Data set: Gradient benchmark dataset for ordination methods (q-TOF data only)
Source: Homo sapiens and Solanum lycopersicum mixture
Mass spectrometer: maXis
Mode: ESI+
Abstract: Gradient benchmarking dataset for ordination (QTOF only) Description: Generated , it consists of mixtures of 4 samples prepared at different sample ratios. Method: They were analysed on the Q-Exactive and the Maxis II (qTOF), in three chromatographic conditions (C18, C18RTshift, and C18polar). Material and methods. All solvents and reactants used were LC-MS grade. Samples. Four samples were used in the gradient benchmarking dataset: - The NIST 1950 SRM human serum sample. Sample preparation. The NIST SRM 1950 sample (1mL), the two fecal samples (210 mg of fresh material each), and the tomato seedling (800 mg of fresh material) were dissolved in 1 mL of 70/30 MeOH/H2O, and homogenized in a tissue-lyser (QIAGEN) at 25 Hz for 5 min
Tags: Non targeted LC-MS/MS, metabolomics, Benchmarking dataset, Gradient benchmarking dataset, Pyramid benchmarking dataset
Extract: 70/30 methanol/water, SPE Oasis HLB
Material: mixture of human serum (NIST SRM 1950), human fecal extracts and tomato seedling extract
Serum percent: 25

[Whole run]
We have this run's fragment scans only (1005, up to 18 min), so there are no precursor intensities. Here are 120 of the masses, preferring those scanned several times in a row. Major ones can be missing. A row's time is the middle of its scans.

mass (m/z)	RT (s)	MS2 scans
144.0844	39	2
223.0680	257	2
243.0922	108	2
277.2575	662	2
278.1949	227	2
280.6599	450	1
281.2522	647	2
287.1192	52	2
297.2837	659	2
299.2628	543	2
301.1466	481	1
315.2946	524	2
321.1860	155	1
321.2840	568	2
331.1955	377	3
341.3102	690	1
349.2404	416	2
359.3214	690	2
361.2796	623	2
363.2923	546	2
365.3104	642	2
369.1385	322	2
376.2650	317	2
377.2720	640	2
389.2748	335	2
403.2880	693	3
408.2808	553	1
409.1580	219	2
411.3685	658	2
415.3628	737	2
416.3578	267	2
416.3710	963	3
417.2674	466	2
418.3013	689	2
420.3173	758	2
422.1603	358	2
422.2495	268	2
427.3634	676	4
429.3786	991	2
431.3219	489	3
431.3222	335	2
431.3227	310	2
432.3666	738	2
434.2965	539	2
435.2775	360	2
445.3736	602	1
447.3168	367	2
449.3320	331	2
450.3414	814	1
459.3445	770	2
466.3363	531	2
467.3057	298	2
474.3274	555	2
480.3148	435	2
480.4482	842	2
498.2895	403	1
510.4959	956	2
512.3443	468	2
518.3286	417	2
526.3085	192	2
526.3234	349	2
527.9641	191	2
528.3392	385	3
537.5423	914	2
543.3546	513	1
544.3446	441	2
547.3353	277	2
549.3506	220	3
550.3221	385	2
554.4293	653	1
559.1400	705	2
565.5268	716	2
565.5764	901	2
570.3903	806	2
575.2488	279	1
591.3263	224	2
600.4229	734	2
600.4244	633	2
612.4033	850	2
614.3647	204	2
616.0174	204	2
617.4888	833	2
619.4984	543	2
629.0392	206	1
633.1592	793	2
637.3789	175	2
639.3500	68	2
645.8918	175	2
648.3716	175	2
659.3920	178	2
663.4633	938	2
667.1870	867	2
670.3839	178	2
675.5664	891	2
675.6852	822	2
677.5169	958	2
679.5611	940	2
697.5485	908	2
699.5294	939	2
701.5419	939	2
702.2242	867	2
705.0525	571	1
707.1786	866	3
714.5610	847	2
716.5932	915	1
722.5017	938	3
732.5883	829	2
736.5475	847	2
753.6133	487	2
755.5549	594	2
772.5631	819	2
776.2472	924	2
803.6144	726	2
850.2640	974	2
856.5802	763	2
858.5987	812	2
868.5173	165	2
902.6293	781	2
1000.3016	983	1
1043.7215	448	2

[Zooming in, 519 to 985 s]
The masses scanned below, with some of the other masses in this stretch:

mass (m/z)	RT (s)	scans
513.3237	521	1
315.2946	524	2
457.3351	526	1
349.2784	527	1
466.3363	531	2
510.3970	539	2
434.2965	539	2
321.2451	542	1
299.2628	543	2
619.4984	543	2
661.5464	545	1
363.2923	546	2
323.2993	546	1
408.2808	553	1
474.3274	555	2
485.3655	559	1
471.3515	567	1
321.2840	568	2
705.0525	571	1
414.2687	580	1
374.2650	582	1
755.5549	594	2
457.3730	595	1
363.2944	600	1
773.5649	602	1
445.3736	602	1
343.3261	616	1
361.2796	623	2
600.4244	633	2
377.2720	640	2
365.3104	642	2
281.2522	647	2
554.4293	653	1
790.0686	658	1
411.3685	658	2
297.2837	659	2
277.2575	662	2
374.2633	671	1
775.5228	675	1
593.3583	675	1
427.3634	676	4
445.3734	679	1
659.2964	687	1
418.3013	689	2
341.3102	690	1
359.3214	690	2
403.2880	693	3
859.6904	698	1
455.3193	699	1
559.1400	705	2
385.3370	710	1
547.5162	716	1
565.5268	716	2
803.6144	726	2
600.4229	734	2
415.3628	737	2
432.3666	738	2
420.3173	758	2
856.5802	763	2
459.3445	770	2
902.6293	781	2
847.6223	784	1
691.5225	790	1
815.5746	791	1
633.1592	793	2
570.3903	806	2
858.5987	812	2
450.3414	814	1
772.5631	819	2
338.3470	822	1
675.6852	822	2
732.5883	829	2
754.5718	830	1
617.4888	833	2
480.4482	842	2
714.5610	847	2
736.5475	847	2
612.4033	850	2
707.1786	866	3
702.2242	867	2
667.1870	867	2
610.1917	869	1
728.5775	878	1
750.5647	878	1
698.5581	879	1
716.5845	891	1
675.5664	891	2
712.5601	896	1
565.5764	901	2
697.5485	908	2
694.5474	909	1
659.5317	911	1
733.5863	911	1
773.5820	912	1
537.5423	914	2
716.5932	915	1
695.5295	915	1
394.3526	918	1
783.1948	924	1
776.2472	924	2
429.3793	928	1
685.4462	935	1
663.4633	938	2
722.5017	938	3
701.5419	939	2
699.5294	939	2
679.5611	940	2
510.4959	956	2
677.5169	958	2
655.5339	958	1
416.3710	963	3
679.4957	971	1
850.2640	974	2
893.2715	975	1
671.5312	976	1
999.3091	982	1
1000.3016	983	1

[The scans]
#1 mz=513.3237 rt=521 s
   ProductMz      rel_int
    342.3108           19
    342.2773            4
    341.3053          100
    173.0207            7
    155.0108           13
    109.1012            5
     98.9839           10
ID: Likely the lipid LPG 18:0 (C24H49O9P, [M+H]+).
Annotated peaks: m/z 341.3053 C21H41O3+ loss of C3H9O6P | m/z 173.0207 C3H10O6P+ | m/z 109.1012 C8H13+ | m/z 98.9839 H4O4P+

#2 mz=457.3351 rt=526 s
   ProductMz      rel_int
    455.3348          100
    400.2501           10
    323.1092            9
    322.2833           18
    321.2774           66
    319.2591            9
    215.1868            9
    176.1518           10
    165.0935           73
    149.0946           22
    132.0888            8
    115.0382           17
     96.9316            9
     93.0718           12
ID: Tentative composition C29H45O4+. This scan alone may not settle the call.

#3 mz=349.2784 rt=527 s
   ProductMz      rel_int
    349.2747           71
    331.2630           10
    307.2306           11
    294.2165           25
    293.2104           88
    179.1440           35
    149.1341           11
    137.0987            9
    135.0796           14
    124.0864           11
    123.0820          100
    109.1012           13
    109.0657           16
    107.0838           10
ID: Likely formula C22H36O3 ([M+H]+, ion C22H37O3+).
Annotated peaks: m/z 349.2747 precursor | m/z 331.2630 C22H35O2+ loss of H2O | m/z 293.2104 C18H29O3+ loss of C4H8 | m/z 179.1440 C12H19O+ loss of C10H18O2 | m/z 149.1341 C11H17+ | m/z 135.0796 C9H11O+ | m/z 123.0820 C8H11O+ | m/z 109.1012 C8H13+ | m/z 109.0657 C7H9O+ | m/z 107.0838 C8H11+
Possible structures for C22H36O3 [M+H]+ (probability): 41% CCCC=Cc1oc(CCCCCCCCCCC(=O)O)c(C)c1C | 59% something else

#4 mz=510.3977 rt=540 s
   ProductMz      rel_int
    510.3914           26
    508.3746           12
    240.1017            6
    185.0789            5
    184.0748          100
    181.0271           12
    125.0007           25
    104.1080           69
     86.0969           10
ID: The ion is C26H57NO6P+.

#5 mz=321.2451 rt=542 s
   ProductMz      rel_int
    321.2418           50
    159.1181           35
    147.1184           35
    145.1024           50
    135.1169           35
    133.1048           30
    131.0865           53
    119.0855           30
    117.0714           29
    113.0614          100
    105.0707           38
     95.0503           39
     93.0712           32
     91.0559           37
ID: Tentative composition C20H33O3+. This scan alone may not settle the call.
Annotated peaks: m/z 321.2418 precursor | m/z 159.1181 C12H15+ loss of C8H18O3 | m/z 147.1184 C11H15+ loss of C9H18O3 | m/z 145.1024 C11H13+ loss of C9H20O3 | m/z 135.1169 C10H15+ loss of C10H18O3 | m/z 131.0865 C10H11+ loss of C10H22O3 | m/z 119.0855 C9H11+ | m/z 117.0714 C9H9+ | m/z 113.0614 C6H9O2+ | m/z 105.0707 C8H9+ | m/z 95.0503 C6H7O+ | m/z 93.0712 C7H9+ | m/z 91.0559 C7H7+

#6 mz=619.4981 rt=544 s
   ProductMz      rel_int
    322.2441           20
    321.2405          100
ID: Tentative composition C36H68NaO6+. This scan alone may not settle the call.

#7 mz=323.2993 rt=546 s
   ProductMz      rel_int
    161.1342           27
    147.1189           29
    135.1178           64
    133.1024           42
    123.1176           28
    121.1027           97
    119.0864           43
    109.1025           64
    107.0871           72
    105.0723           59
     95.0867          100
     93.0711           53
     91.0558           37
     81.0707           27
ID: Tentative composition C21H39O2+.
Annotated peaks: m/z 161.1342 C12H17+ | m/z 135.1178 C10H15+ loss of C11H24O2 | m/z 133.1024 C10H13+ | m/z 123.1176 C9H15+ | m/z 121.1027 C9H13+ | m/z 119.0864 C9H11+ | m/z 109.1025 C8H13+ | m/z 107.0871 C8H11+ | m/z 95.0867 C7H11+ | m/z 93.0711 C7H9+ | m/z 91.0558 C7H7+ | m/z 81.0707 C6H9+

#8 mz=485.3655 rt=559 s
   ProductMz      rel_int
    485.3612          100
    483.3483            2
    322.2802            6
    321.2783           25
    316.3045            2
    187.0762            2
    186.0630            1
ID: Tentative composition C29H50NaO4+. Another ion of the same compound would help confirm this.
Annotated peaks: m/z 485.3612 precursor | m/z 187.0762 C12H11O2+

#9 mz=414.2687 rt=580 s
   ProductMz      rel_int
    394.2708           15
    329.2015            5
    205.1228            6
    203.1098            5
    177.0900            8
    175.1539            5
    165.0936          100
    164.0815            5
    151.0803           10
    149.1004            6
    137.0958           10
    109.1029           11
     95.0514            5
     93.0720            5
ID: Tentative composition C25H36NO4+. This scan alone may not settle the call. Some main peaks are unassigned, so the spectrum may be mixed.

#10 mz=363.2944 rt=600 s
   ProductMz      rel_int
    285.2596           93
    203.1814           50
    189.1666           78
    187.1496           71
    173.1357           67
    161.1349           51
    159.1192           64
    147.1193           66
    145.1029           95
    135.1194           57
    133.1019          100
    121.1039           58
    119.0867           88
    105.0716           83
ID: The ion is C23H39O3+.

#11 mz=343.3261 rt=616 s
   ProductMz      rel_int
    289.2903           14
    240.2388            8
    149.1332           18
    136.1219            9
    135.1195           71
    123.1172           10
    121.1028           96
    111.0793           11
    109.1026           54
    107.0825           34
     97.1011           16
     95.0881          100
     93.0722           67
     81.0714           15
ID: Likely formula C21H42O3 ([M+H]+, ion C21H43O3+). Some main peaks are unassigned, so the spectrum may be mixed.

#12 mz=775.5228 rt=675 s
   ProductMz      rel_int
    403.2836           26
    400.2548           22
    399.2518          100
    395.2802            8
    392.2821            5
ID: Tentative composition C46H72NaO8+.

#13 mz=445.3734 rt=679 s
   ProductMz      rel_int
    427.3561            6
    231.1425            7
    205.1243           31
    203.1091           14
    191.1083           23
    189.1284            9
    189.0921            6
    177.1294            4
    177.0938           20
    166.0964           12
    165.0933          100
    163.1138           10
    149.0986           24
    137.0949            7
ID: Likely formula C29H48O3 ([M+H]+, ion C29H49O3+). Some main peaks are unassigned, so the spectrum may be mixed.

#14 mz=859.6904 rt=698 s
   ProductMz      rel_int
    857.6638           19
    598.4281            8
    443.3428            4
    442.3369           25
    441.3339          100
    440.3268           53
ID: Tentative composition C54H92NaO6+. Class: Steroids and steroid derivatives.

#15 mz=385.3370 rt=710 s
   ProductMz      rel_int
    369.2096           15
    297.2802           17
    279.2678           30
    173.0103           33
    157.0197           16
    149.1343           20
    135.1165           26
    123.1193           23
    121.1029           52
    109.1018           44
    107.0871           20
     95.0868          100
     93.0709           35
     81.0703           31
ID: Likely formula C23H44O4 ([M+H]+, ion C23H45O4+).
Annotated peaks: m/z 297.2802 C19H37O2+ loss of C4H8O2 | m/z 279.2678 C19H35O+ loss of C4H10O3 | m/z 135.1165 C10H15+ | m/z 121.1029 C9H13+ | m/z 109.1018 C8H13+ | m/z 107.0871 C8H11+ | m/z 95.0868 C7H11+ | m/z 93.0709 C7H9+ | m/z 81.0703 C6H9+

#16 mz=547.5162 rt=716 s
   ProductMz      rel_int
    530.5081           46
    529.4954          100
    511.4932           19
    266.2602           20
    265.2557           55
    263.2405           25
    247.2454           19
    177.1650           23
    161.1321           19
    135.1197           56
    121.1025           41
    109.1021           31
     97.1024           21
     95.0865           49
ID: Likely formula C36H66O3 ([M+H]+, ion C36H67O3+).
Annotated peaks: m/z 529.4954 C36H65O2+ loss of H2O | m/z 177.1650 C13H21+ | m/z 161.1321 C12H17+ | m/z 121.1025 C9H13+ | m/z 109.1021 C8H13+ | m/z 97.1024 C7H13+ | m/z 95.0865 C7H11+

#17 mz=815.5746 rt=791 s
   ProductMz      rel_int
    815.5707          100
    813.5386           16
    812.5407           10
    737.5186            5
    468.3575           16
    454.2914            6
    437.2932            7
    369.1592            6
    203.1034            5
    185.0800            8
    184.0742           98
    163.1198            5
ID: Tentative composition C40H84N2O12P+. Another ion of the same compound would help confirm this.
Annotated peaks: m/z 815.5707 precursor | m/z 454.2914 C21H45NO7P+ | m/z 203.1034 C8H15N2O4+

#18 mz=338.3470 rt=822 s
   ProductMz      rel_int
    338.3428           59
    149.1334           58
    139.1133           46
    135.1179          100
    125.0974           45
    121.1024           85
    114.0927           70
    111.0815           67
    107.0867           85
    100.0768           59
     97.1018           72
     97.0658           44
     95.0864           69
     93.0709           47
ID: Likely formula C22H43NO ([M+H]+, ion C22H44NO+). Class: Fatty Acyls.
Annotated peaks: m/z 338.3428 precursor | m/z 149.1334 C11H17+ | m/z 139.1133 C9H15O+ loss of C13H29N | m/z 135.1179 C10H15+ | m/z 125.0974 C8H13O+ | m/z 121.1024 C9H13+ | m/z 114.0927 C6H12NO+ | m/z 111.0815 C7H11O+ | m/z 107.0867 C8H11+ | m/z 100.0768 C5H10NO+ | m/z 97.1018 C7H13+ | m/z 97.0658 C6H9O+ | m/z 95.0864 C7H11+ | m/z 93.0709 C7H9+

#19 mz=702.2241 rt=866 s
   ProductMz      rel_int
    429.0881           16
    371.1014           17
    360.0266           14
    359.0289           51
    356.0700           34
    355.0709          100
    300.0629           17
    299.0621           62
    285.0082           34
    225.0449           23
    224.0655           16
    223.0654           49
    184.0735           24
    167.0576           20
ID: Reads as siloxane background ion.

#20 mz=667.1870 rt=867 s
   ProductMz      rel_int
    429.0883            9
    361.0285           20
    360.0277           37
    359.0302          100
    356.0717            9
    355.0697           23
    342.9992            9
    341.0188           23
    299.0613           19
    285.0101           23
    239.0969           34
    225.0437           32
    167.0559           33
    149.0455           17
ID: Reads as siloxane background ion.

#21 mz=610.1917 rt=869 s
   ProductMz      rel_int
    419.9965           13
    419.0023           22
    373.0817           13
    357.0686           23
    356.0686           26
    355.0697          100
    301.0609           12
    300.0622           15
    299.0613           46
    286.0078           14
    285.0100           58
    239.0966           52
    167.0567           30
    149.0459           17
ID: Reads as siloxane background ion. This scan alone may not settle the call.

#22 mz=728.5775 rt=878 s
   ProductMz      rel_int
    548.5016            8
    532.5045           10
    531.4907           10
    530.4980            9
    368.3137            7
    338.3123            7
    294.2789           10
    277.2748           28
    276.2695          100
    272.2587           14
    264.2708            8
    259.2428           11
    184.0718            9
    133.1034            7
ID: Lipid HexCer 35:2;O3 (C41H77NO9, [M+H]+); chains and positions are not fixed.
Annotated peaks: m/z 548.5016 C35H66NO3+ loss of C6H12O6 | m/z 532.5045 C35H66NO2+ loss of C6H12O7 | m/z 531.4907 C39H63+ | m/z 530.4980 C35H64NO2+ loss of C6H14O7 | m/z 368.3137 C22H42NO3+ | m/z 294.2789 C19H36NO+ | m/z 276.2695 C19H34N+ | m/z 272.2587 C16H34NO2+ | m/z 264.2708 C18H34N+ | m/z 259.2428 C19H31+

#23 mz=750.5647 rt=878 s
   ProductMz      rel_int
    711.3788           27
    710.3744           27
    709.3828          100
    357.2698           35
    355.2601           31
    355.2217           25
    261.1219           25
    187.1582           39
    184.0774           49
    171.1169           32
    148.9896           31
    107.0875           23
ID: Comes out with scan 22, and together they fit one molecule, C41H77NO9, as [M+H]+ there and [M+Na]+ here. Going by this scan only: Tentative composition C40H81NO9P+. This scan alone may not settle the call.
Annotated peaks: m/z 261.1219 C12H22O4P+ | m/z 184.0774 C12H10NO+ | m/z 171.1169 C13H15+

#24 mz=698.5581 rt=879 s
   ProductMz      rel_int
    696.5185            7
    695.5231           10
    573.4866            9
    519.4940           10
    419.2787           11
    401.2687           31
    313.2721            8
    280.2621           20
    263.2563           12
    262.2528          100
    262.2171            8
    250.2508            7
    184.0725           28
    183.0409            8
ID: Likely the lipid HexCer 34:2;O2 (C40H75NO8, [M+H]+).
Annotated peaks: m/z 573.4866 C37H65O4+ | m/z 519.4940 C38H63+ | m/z 313.2721 C19H37O3+ | m/z 280.2621 C18H34NO+ | m/z 262.2528 C18H32N+ | m/z 262.2171 C17H28NO+ | m/z 250.2508 C17H32N+

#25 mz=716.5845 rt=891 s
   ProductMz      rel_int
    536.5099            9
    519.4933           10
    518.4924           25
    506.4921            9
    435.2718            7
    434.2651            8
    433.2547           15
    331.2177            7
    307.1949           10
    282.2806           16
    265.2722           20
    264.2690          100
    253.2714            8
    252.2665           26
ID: Tentative composition C44H78NO6+. Another ion of the same compound would help confirm this.
Annotated peaks: m/z 518.4924 C34H64NO2+ loss of C10H14O4 | m/z 506.4921 C33H64NO2+ | m/z 435.2718 C25H39O6+ | m/z 433.2547 C25H37O6+ | m/z 282.2806 C18H36NO+ | m/z 264.2690 C18H34N+ | m/z 252.2665 C17H34N+

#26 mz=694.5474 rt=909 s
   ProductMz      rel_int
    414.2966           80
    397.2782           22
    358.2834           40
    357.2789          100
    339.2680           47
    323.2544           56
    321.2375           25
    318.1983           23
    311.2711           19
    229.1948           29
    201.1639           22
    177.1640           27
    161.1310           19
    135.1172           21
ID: Tentative composition C44H72NO5+. This scan alone may not settle the call.
Annotated peaks: m/z 414.2966 C26H40NO3+ | m/z 397.2782 C26H37O3+ | m/z 357.2789 C24H37O2+ | m/z 339.2680 C24H35O+ | m/z 323.2544 C20H35O3+ | m/z 311.2711 C23H35+ | m/z 229.1948 C17H25+ | m/z 201.1639 C15H21+ | m/z 177.1640 C13H21+ | m/z 161.1310 C12H17+ | m/z 135.1172 C10H15+
Possible structures for C44H73NO6 [M+H-H2O]+ (probability): 31% CCCCCC=CCC=CCCCCCCCC(=O)OC1CCC2(C)C(CCC3C2CC(O)C2(C)C(C(C)CCC(=O)NCC(=O)O)CCC32)C1 | 69% something else

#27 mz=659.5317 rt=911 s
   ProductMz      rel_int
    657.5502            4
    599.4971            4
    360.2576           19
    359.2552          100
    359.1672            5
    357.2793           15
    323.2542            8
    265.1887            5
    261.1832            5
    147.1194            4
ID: Tentative composition C41H71O6+. This scan alone may not settle the call.
Annotated peaks: m/z 599.4971 C39H67O4+ loss of C2H4O2 | m/z 359.2552 C23H35O3+ | m/z 357.2793 C24H37O2+ | m/z 323.2542 C20H35O3+ | m/z 261.1832 C17H25O2+

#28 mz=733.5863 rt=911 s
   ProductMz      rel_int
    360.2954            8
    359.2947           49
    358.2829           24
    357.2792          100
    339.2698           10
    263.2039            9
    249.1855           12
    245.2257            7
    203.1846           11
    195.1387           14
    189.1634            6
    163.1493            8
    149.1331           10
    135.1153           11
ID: Tentative composition C48H77O5+.
Annotated peaks: m/z 359.2947 C24H39O2+ | m/z 357.2792 C24H37O2+ | m/z 339.2698 C24H35O+ | m/z 249.1855 C16H25O2+ | m/z 245.2257 C18H29+ | m/z 195.1387 C12H19O2+ | m/z 189.1634 C14H21+ | m/z 163.1493 C12H19+ | m/z 149.1331 C11H17+ | m/z 135.1153 C10H15+
Possible structures (probability): 9% CCC=CCC=CCC=CCC=CCC=CCCCCCCCC(=O)OC1CCC2(C)C(CCC3C2CC(O)C2(C)C(C(C)CCC(=O)O)CCC32)C1 as [M+H]+ | 8% CC(CCC(=O)O)C1CCC2C3CCC4CC(OC(=O)CCC(C)C5CCC6C7CCC8CC(O)CCC8(C)C7CC(O)C56C)CCC4(C)C3CCC12C as [M+H-H2O]+ | 5% CC(CCC(=O)OC1CCC2(C)C(C1)CC(O)C1C2CCC2(C)C(C(C)CCC(=O)O)CCC12)C1CCC2C3C(O)CC4CCCCC4(C)C3CCC12C as [M+H-H2O]+ | 5% CC(CCC(=O)OC1CCC2(C)C(CCC3C2CC(O)C2(C)C(C(C)CCC(=O)O)CCC32)C1)C1CCC2C3CCC4CC(O)CCC4(C)C3CCC12C as [M+H-H2O]+ | 4% CC(CCC(=O)OC1CCC2(C)C(C1)CC(O)C1C2CCC2(C)C(C(C)CCC(=O)O)CCC12)C1CCC2C3CCC4CC(O)CCC4(C)C3CCC12C as [M+H-H2O]+ (in silico) | 69% something else

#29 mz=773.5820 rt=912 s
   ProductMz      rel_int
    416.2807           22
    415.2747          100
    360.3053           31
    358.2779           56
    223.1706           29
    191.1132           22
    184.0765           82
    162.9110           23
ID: Tentatively the lipid PC 34:3 (C42H78NO8P, [M+NH4]+).
Annotated peaks: m/z 223.1706 C14H23O2+ | m/z 184.0765 C12H10NO+

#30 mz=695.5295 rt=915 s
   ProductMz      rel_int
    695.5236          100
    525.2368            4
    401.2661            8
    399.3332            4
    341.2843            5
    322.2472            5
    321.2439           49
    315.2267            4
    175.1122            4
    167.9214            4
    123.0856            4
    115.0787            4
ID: Tentative composition C42H72NaO6+.
Annotated peaks: m/z 695.5236 precursor | m/z 321.2439 C20H33O3+ | m/z 315.2267 C19H32NaO2+ | m/z 175.1122 C12H15O+

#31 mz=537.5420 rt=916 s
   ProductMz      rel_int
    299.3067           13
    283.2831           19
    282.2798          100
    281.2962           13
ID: [M+H]+ of C34H68N2O2; a weak lead is N-[2-(hexadecanoylamino)ethyl]hexadecanamide, CCCCCCCCCCCCCCCC(=O)NCCNC(=O)CCCCCCCCCCCCCCC or something close to it.
Annotated peaks: m/z 299.3067 C18H39N2O+ | m/z 282.2798 C18H36NO+ | m/z 281.2962 C18H37N2+
Possible structures for C34H68N2O2 [M+H]+ (probability): 50% N-[2-(hexadecanoylamino)ethyl]hexadecanamide, CCCCCCCCCCCCCCCC(=O)NCCNC(=O)CCCCCCCCCCCCCCC | 50% something else

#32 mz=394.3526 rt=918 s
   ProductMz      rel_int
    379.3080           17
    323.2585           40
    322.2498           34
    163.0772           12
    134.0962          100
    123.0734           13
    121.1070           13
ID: Likely formula C28H43N ([M+H]+, ion C28H44N+). Class: Benzene and substituted derivatives.
Annotated peaks: m/z 322.2498 C23H32N+ loss of C5H12 | m/z 134.0962 C9H12N+

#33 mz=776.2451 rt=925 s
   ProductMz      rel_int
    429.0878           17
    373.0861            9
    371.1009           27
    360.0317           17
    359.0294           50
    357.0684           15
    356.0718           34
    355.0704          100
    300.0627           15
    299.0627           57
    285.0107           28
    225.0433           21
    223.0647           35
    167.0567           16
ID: Reads as siloxane background ion.

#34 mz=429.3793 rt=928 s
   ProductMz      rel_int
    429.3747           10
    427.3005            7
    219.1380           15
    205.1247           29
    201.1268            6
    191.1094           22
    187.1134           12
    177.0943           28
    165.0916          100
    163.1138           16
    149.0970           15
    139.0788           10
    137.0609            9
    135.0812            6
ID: Likely formula C29H48O2 ([M+H]+, ion C29H49O2+).
Annotated peaks: m/z 429.3747 precursor | m/z 219.1380 C14H19O2+ | m/z 201.1268 C14H17O+ | m/z 187.1134 C13H15O+ | m/z 165.0916 C10H13O2+ | m/z 149.0970 C10H13O+ | m/z 137.0609 C8H9O2+ | m/z 135.0812 C9H11O+

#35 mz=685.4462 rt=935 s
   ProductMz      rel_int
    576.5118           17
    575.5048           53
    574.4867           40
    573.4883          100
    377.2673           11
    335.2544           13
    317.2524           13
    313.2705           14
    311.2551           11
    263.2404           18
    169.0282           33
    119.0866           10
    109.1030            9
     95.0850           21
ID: Tentative composition C37H66O9P+. This scan alone may not settle the call.

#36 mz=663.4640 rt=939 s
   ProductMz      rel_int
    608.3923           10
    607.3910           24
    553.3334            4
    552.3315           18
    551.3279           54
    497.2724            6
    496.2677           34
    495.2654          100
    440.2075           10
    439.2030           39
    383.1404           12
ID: [M+H]+ of C42H63O4P, probably Tris(2,4-di-tert-butylphenyl)phosphate, CC(C)(C)c1ccc(OP(=O)(Oc2ccc(C(C)(C)C)cc2C(C)(C)C)Oc2ccc(C(C)(C)C)cc2C(C)(C)C)c(C(C)(C)C)c1. Class: Organic phosphoric acids and derivatives.
Annotated peaks: m/z 607.3910 C38H56O4P+ loss of C4H8 | m/z 551.3279 C34H48O4P+ loss of C8H16 | m/z 495.2654 C30H40O4P+ loss of C12H24 | m/z 439.2030 C26H32O4P+ | m/z 383.1404 C22H24O4P+
Possible structures for C42H63O4P [M+H]+ (probability): 84% Tris(2,4-di-tert-butylphenyl)phosphate, CC(C)(C)c1ccc(OP(=O)(Oc2ccc(C(C)(C)C)cc2C(C)(C)C)Oc2ccc(C(C)(C)C)cc2C(C)(C)C)c(C(C)(C)C)c1 | 16% something else

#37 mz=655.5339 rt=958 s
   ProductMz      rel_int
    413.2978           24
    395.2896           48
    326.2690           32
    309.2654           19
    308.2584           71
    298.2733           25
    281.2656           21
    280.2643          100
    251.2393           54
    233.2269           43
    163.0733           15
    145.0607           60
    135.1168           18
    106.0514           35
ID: [M+H]+ of C37H70N2O7; a weak lead is CC(C)CCCCCCCCCCCC(=O)OC(CCCCCCCCCCCC(C)C)CC(=O)NCC(=O)NC(CO)C(=O)O or something close to it. Class: Carboxylic acids and derivatives.
Annotated peaks: m/z 413.2978 C22H41N2O5+ | m/z 395.2896 C22H39N2O4+ | m/z 326.2690 C19H36NO3+ | m/z 308.2584 C19H34NO2+ | m/z 298.2733 C18H36NO2+ | m/z 280.2643 C18H34NO+ | m/z 251.2393 C17H31O+ | m/z 233.2269 C17H29+ | m/z 145.0607 C5H9N2O3+ | m/z 135.1168 C10H15+ | m/z 106.0514 C3H8NO3+
Possible structures for C37H70N2O7 [M+H]+ (probability): 38% CC(C)CCCCCCCCCCCC(=O)OC(CCCCCCCCCCCC(C)C)CC(=O)NCC(=O)NC(CO)C(=O)O | 5% NAGlySer 15:0/17:0, CCCCCCCCCCCCCCC(=O)OC(CCCCCCCC)CCCCCCCC(=O)NCC(=O)NC(CO)C(=O)O | 57% something else

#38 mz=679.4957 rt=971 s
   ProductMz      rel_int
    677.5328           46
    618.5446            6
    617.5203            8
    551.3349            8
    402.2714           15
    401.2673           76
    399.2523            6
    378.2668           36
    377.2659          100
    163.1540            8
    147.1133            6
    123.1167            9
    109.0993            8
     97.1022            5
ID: Tentative composition C41H68NaO6+.
Annotated peaks: m/z 551.3349 C32H48NaO6+ loss of C9H20 | m/z 123.1167 C9H15+ | m/z 97.1022 C7H13+

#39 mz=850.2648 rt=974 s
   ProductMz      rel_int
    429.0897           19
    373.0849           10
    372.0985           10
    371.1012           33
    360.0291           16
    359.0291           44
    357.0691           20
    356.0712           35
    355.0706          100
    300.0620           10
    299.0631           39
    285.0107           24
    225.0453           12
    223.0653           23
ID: Reads as siloxane background ion.

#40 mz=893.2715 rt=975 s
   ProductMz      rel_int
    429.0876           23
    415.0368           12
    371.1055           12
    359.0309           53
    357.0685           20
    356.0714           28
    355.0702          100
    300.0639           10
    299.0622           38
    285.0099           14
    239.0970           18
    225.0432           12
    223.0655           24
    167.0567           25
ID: Reads as siloxane background ion.

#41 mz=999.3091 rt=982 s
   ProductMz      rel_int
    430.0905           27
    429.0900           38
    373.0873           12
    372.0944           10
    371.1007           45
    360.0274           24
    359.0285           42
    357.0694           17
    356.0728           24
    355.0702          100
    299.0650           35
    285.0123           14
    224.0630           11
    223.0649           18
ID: Reads as siloxane background ion.

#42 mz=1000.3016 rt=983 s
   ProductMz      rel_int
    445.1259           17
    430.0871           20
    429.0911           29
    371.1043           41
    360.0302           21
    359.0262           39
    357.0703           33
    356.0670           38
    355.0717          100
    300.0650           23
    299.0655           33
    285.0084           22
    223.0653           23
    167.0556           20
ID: Reads as siloxane background ion.

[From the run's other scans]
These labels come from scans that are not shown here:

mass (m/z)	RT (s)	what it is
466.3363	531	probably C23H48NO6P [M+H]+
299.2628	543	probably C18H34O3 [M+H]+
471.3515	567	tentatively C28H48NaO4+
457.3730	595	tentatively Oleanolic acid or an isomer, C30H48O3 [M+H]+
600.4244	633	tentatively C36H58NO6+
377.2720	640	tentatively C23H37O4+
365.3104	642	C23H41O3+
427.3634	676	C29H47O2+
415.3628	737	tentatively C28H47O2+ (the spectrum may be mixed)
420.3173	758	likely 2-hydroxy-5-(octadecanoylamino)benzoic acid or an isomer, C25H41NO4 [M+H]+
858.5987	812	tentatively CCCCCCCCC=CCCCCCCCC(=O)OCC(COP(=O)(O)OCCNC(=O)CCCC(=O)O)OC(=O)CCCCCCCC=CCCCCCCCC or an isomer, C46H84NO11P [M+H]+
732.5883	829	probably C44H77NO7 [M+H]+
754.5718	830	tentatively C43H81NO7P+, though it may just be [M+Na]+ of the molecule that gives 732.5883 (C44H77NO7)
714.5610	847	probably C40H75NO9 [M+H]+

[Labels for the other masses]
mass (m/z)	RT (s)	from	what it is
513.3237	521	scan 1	likely LPG 18:0, C24H49O9P [M+H]+
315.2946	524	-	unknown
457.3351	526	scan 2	tentatively C29H45O4+
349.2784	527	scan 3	probably C22H36O3 [M+H]+
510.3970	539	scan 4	probably C26H57NO6P+
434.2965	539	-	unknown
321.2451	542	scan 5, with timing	tentatively C20H33O3+, though it may just be [M+Na]+ of the molecule that gives 299.2628 (C18H34O3)
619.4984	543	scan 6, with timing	probably [2M+Na]+ of the molecule that gives 299.2628 (C18H34O3)
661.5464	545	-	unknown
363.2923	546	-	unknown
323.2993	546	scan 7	tentatively C21H39O2+
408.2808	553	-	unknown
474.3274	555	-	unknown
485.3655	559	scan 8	tentatively C29H50NaO4+
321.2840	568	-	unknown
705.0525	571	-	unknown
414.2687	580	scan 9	tentatively C25H36NO4+ (the spectrum may be mixed)
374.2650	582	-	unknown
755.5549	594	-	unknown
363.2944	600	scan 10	probably C23H39O3+
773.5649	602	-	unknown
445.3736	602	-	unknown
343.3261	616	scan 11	probably C21H42O3 [M+H]+ (the spectrum may be mixed)
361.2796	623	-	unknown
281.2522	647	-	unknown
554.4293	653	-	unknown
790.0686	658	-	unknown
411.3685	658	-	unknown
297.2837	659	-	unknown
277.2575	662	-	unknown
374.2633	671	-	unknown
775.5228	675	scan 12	tentatively C46H72NaO8+
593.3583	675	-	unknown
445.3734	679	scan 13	probably C29H48O3 [M+H]+ (the spectrum may be mixed)
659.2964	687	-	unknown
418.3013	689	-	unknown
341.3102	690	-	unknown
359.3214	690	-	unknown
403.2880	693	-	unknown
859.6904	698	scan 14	tentatively C54H92NaO6+
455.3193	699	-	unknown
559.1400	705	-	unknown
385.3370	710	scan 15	probably C23H44O4 [M+H]+
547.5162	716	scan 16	probably C36H66O3 [M+H]+
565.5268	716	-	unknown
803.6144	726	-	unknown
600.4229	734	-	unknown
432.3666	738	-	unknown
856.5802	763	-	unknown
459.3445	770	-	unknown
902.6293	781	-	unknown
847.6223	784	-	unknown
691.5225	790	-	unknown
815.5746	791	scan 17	tentatively C40H84N2O12P+
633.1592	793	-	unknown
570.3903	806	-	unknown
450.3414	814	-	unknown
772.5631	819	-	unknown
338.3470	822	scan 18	probably C22H43NO [M+H]+
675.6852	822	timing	probably [2M+H]+ of the molecule that gives 338.3470 (C22H43NO)
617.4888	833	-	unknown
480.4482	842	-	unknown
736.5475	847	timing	probably [M+Na]+ of the molecule that gives 714.5610 (C40H75NO9)
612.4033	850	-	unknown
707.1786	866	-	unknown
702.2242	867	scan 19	probably a siloxane background ion
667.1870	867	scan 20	probably a siloxane background ion
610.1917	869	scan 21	probably a siloxane background ion
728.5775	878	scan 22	HexCer 35:2;O3, C41H77NO9 [M+H]+
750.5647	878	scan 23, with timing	tentatively C40H81NO9P+, though it may just be [M+Na]+ of the molecule that gives 728.5775 (HexCer 35:2;O3)
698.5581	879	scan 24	likely HexCer 34:2;O2, C40H75NO8 [M+H]+
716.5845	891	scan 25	tentatively C44H78NO6+
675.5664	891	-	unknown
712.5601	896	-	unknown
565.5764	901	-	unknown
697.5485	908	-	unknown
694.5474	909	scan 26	tentatively C44H72NO5+
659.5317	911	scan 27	tentatively C41H71O6+
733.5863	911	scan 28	tentatively C48H77O5+
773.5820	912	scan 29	tentatively PC 34:3, C42H78NO8P [M+NH4]+
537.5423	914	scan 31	tentatively N-[2-(hexadecanoylamino)ethyl]hexadecanamide or an isomer, C34H68N2O2 [M+H]+, usually a lab contaminant
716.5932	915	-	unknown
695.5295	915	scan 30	tentatively C42H72NaO6+
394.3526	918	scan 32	probably C28H43N [M+H]+
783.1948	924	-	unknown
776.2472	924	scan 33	probably a siloxane background ion
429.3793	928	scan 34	probably C29H48O2 [M+H]+
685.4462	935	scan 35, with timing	tentatively C37H66O9P+, though it may just be [M+Na]+ of the molecule that gives 663.4633 (likely Tris(2,4-di-tert-butylphenyl)phosphate), usually a lab contaminant
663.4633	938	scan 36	likely Tris(2,4-di-tert-butylphenyl)phosphate, C42H63O4P [M+H]+, usually a lab contaminant
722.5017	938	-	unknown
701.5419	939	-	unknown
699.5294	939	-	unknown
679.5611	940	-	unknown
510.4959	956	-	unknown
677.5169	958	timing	probably [M+Na]+ of the molecule that gives 655.5339 (C37H70N2O7)
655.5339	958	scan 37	tentatively CC(C)CCCCCCCCCCCC(=O)OC(CCCCCCCCCCCC(C)C)CC(=O)NCC(=O)NC(CO)C(=O)O or an isomer, C37H70N2O7 [M+H]+
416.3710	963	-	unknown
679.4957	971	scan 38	tentatively C41H68NaO6+
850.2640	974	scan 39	probably a siloxane background ion
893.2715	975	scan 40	probably a siloxane background ion
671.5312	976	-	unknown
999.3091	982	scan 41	probably a siloxane background ion
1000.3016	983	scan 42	probably a siloxane background ion

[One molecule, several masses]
- At 543 s, 2 masses probably come from one molecule, C18H34O3: 299.2628 [M+H]+ and 619.4984 [2M+Na]+.
- At 822 s, 2 masses probably come from one molecule, C22H43NO: 338.3470 [M+H]+ and 675.6852 [2M+H]+.
- At 847 s, 2 masses probably come from one molecule, C40H75NO9: 714.5610 [M+H]+ and 736.5475 [M+Na]+.
- At 958 s, 2 masses probably come from one molecule, tentatively CC(C)CCCCCCCCCCCC(=O)OC(CCCCCCCCCCCC(C)C)CC(=O)NCC(=O)NC(CO)C(=O)O or an isomer (C37H70N2O7): 655.5339 [M+H]+ and 677.5169 [M+Na]+.